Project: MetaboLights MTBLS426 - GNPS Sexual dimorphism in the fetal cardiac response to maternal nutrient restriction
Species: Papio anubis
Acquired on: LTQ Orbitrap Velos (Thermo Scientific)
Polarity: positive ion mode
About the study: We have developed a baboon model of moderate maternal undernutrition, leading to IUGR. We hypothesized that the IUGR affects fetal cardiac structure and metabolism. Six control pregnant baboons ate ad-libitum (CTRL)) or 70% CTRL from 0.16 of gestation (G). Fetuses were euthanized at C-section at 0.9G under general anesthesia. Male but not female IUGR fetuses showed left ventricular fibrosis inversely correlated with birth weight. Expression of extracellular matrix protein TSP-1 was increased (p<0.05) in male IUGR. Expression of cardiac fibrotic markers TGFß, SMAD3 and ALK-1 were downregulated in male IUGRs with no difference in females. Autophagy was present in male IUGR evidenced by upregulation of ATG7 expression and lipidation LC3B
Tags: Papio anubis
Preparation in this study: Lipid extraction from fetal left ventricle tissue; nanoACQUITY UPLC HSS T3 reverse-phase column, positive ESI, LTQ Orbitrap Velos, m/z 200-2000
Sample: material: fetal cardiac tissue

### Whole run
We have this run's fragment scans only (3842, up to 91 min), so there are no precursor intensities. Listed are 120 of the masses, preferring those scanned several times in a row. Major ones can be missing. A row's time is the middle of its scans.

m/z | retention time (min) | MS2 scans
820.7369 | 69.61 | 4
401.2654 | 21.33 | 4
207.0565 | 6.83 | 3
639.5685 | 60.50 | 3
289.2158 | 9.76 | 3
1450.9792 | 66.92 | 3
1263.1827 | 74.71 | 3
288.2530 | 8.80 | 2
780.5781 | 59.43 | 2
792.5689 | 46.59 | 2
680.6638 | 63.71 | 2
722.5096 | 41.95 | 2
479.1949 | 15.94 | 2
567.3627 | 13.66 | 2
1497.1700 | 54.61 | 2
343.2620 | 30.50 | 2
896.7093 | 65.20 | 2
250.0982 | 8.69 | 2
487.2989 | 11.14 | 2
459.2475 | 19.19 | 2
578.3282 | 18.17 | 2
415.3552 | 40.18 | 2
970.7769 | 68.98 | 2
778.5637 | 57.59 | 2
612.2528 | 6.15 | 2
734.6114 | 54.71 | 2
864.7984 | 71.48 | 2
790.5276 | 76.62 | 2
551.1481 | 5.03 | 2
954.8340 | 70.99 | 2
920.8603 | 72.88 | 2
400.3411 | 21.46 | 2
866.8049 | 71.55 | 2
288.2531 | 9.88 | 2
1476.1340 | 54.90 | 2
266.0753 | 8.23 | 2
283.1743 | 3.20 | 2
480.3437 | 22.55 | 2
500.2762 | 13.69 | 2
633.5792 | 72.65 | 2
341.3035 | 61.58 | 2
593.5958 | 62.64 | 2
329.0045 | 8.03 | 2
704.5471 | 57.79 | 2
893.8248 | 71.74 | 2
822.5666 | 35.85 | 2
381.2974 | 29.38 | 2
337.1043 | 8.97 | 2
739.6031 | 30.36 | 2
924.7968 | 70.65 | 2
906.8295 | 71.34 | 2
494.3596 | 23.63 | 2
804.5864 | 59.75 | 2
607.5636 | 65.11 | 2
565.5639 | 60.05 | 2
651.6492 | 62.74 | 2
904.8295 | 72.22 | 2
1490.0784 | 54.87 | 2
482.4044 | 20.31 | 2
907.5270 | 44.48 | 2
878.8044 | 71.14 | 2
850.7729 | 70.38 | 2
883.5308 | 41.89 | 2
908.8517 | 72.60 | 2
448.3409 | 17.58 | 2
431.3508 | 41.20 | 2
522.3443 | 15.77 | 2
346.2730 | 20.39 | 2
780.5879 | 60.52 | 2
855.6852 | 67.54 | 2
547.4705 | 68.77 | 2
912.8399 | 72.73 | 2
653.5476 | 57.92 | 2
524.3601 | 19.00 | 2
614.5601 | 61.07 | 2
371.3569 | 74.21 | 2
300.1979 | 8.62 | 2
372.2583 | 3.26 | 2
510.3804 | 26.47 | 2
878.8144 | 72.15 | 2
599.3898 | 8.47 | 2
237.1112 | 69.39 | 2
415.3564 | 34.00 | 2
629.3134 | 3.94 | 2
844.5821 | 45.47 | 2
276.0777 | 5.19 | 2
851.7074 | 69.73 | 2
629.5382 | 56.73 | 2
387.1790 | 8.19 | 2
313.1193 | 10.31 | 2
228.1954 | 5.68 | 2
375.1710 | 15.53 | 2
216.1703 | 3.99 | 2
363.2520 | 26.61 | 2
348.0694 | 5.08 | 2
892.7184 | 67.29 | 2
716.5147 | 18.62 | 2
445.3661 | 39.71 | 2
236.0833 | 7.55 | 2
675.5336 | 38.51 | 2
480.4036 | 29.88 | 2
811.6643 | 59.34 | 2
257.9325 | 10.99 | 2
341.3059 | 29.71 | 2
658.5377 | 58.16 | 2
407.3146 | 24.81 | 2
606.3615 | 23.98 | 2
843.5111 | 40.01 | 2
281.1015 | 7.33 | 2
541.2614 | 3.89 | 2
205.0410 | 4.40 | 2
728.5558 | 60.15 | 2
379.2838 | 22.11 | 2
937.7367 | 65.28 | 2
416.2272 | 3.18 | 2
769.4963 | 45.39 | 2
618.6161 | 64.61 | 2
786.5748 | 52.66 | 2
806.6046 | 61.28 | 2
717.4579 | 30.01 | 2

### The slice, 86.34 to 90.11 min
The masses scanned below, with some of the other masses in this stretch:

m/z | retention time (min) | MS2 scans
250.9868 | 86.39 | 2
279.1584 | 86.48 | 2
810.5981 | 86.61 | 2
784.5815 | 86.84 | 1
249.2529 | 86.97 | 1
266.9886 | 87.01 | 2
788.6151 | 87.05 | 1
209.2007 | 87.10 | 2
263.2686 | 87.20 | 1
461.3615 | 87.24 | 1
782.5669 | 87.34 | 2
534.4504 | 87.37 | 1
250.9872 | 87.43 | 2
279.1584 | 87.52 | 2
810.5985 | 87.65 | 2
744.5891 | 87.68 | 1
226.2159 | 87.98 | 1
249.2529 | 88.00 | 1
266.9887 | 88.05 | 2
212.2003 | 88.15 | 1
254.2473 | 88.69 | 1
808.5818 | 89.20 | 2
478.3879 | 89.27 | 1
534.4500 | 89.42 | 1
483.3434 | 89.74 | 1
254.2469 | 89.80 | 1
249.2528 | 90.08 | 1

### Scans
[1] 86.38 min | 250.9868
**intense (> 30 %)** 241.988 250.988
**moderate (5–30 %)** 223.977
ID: Likely inorganic or metal-containing ion. This scan alone may not settle the call. Confidence 0.78.

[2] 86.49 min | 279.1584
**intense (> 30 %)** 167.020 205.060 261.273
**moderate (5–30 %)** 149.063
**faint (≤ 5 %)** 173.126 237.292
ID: Composition C16H23O4+; not identified further. This scan alone may not settle the call. Much of the strong signal is not assigned to this ion.

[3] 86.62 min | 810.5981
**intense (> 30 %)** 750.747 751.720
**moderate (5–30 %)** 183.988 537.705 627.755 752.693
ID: Best ion formula, uncertain: C46H85NO8P+. This scan alone may not settle the call. Much of the strong signal is not assigned to this ion.

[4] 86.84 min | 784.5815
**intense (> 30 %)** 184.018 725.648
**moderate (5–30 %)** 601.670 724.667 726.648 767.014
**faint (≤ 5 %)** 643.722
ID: Best ion formula, uncertain: C44H83NO8P+. This scan alone may not settle the call. Much of the strong signal is not assigned to this ion.

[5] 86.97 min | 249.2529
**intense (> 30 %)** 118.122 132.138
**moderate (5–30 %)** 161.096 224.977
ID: Fragments with one fitting formula: 132.138 C7H18NO+, 118.122 C6H16NO+. No confident formula. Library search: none.

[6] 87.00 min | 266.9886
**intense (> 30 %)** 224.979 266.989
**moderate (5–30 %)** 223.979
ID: Likely inorganic or metal-containing ion. Confidence 0.80.

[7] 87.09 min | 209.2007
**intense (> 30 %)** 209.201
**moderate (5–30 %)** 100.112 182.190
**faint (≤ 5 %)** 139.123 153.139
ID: Losses from the precursor: HCN to 182.190, C4H8 to 153.139. Assigned ions: 182.190 C12H24N+, 139.123 C8H15N2+, 100.112 C6H14N+. Ion C13H25N2+, likely [M+H]+ of C13H24N2; structure open. Confidence 0.82.

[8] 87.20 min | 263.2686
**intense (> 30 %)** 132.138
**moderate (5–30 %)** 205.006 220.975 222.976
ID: Best ion formula, uncertain: C14H35N2O2+. Confidence 0.81.

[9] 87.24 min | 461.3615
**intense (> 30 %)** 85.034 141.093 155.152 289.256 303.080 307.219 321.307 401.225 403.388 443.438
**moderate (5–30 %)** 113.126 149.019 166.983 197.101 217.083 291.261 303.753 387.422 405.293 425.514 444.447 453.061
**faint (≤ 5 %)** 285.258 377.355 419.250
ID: Best ion formula, uncertain: C29H49O4+. This scan alone may not settle the call. Much of the strong signal is not assigned to this ion.

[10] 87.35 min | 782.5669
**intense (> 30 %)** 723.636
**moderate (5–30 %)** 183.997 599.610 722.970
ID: Composition C42H82NNaO8P+; not identified further. This scan alone may not settle the call. Much of the strong signal is not assigned to this ion.

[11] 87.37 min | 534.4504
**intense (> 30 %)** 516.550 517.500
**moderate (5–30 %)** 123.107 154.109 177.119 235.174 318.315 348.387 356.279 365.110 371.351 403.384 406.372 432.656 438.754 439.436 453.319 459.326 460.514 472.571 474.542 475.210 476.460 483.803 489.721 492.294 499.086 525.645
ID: Peaks explained: 371.351 C23H47O3+, 356.279 C20H38NO4+, 318.315 C22H40N+. Best ion formula, uncertain: C33H60NO4+. Much of the strong signal is not assigned to this ion.

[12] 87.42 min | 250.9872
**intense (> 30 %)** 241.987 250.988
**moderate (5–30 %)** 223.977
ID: Likely inorganic or metal-containing ion. Confidence 0.80.

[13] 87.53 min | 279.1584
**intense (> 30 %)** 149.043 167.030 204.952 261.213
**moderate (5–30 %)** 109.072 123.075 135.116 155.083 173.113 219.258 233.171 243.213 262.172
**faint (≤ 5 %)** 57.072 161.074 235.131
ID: Composition C16H23O4+; not identified further. This scan alone may not settle the call. Much of the strong signal is not assigned to this ion.

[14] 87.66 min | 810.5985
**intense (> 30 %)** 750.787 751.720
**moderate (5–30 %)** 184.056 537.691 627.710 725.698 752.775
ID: Composition C46H85NO8P+; not identified further. This scan alone may not settle the call. Much of the strong signal is not assigned to this ion.

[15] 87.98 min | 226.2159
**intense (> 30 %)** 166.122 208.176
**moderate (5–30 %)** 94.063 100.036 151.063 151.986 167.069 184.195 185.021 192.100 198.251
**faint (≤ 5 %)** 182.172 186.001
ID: Best ion formula, uncertain: C14H28NO+. This ion alone may not settle the call. Much of the strong signal is not assigned to this ion.

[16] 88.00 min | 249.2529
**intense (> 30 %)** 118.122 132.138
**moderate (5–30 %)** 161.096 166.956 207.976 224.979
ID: Fragments with one fitting formula: 132.138 C7H18NO+, 118.122 C6H16NO+. No confident formula. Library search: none.

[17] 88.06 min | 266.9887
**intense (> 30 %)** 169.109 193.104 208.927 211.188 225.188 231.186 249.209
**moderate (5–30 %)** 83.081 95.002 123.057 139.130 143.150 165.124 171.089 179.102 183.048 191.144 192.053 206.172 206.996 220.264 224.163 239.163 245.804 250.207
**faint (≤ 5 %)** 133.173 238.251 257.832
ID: Likely inorganic or metal-containing ion. This scan alone may not settle the call. Confidence 0.78.

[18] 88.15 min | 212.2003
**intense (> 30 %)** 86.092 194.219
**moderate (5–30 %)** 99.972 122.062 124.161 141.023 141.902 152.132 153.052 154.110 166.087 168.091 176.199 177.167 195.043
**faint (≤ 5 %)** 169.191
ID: Best ion formula, uncertain: C13H26NO+. This scan alone may not settle the call. Much of the strong signal is not assigned to this ion.

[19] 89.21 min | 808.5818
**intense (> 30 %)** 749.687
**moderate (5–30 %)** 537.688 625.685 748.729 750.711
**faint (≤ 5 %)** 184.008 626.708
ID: Best ion formula, uncertain: C44H84NNaO8P+. This ion alone may not settle the call. Much of the strong signal is not assigned to this ion.

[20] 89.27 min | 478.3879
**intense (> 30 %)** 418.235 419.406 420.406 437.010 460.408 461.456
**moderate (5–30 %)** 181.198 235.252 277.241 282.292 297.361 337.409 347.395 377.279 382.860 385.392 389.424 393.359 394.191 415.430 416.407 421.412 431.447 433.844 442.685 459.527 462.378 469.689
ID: Best ion formula, uncertain: C29H52NO4+. Much of the strong signal is not assigned to this ion.

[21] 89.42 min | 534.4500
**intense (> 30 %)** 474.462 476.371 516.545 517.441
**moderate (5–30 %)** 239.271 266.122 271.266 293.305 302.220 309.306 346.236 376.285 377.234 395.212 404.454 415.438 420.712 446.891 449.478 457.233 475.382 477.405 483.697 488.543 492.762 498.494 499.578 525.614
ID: Best ion formula, uncertain: C33H60NO4+. This scan alone may not settle the call. Much of the strong signal is not assigned to this ion.

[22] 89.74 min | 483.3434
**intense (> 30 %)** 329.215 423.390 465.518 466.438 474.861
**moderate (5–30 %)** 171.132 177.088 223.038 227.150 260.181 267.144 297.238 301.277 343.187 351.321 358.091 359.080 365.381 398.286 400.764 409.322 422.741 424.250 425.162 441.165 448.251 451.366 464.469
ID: Best ion formula, uncertain: C29H48NaO4+. This ion alone may not settle the call. Much of the strong signal is not assigned to this ion.

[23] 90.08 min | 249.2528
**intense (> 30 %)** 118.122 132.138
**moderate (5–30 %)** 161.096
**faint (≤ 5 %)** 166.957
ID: Fragments with one fitting formula: 132.138 C7H18NO+, 118.122 C6H16NO+. No confident formula. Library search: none.

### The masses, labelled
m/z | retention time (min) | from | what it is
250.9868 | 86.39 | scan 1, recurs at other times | probably an inorganic or metal-containing ion (perhaps background, or a peak's tail)
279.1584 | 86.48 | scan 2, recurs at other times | probably C16H23O4+ (the spectrum may be mixed) (perhaps background, or a peak's tail)
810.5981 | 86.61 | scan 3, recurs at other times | tentatively C46H85NO8P+ (the spectrum may be mixed) (perhaps background, or a peak's tail)
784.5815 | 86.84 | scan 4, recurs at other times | tentatively C44H83NO8P+ (the spectrum may be mixed) (perhaps background, or a peak's tail)
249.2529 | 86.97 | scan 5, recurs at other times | not assigned (perhaps background, or a peak's tail)
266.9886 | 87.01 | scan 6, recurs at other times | probably an inorganic or metal-containing ion (perhaps background, or a peak's tail)
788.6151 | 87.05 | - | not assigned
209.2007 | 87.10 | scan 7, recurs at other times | probably C13H24N2 [M+H]+ (perhaps background, or a peak's tail)
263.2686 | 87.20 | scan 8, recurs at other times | tentatively C14H35N2O2+ (perhaps background, or a peak's tail)
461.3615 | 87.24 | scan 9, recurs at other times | tentatively C29H49O4+ (the spectrum may be mixed) (perhaps background, or a peak's tail)
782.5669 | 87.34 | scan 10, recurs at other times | probably C42H82NNaO8P+ (the spectrum may be mixed) (perhaps background, or a peak's tail)
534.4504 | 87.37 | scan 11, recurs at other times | tentatively C33H60NO4+ (the spectrum may be mixed) (perhaps background, or a peak's tail)
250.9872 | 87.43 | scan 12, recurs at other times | probably an inorganic or metal-containing ion (perhaps background, or a peak's tail)
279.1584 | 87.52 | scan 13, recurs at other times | probably C16H23O4+ (the spectrum may be mixed) (perhaps background, or a peak's tail)
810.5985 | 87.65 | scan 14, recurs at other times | probably C46H85NO8P+ (the spectrum may be mixed) (perhaps background, or a peak's tail)
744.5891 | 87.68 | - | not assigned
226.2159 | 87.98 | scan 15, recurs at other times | tentatively C14H28NO+ (the spectrum may be mixed) (perhaps background, or a peak's tail)
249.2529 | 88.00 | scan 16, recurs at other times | not assigned (perhaps background, or a peak's tail)
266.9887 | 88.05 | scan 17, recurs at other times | probably an inorganic or metal-containing ion (perhaps background, or a peak's tail)
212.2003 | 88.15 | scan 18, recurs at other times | tentatively C13H26NO+ (the spectrum may be mixed) (perhaps background, or a peak's tail)
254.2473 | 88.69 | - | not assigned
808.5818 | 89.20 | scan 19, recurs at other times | tentatively C44H84NNaO8P+ (the spectrum may be mixed) (perhaps background, or a peak's tail)
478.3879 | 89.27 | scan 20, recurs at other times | tentatively C29H52NO4+ (the spectrum may be mixed) (perhaps background, or a peak's tail)
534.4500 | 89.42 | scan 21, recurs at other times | tentatively C33H60NO4+ (the spectrum may be mixed) (perhaps background, or a peak's tail)
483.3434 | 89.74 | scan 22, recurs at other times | tentatively C29H48NaO4+ (the spectrum may be mixed) (perhaps background, or a peak's tail)
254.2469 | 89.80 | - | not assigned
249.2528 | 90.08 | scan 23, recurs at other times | not assigned (perhaps background, or a peak's tail)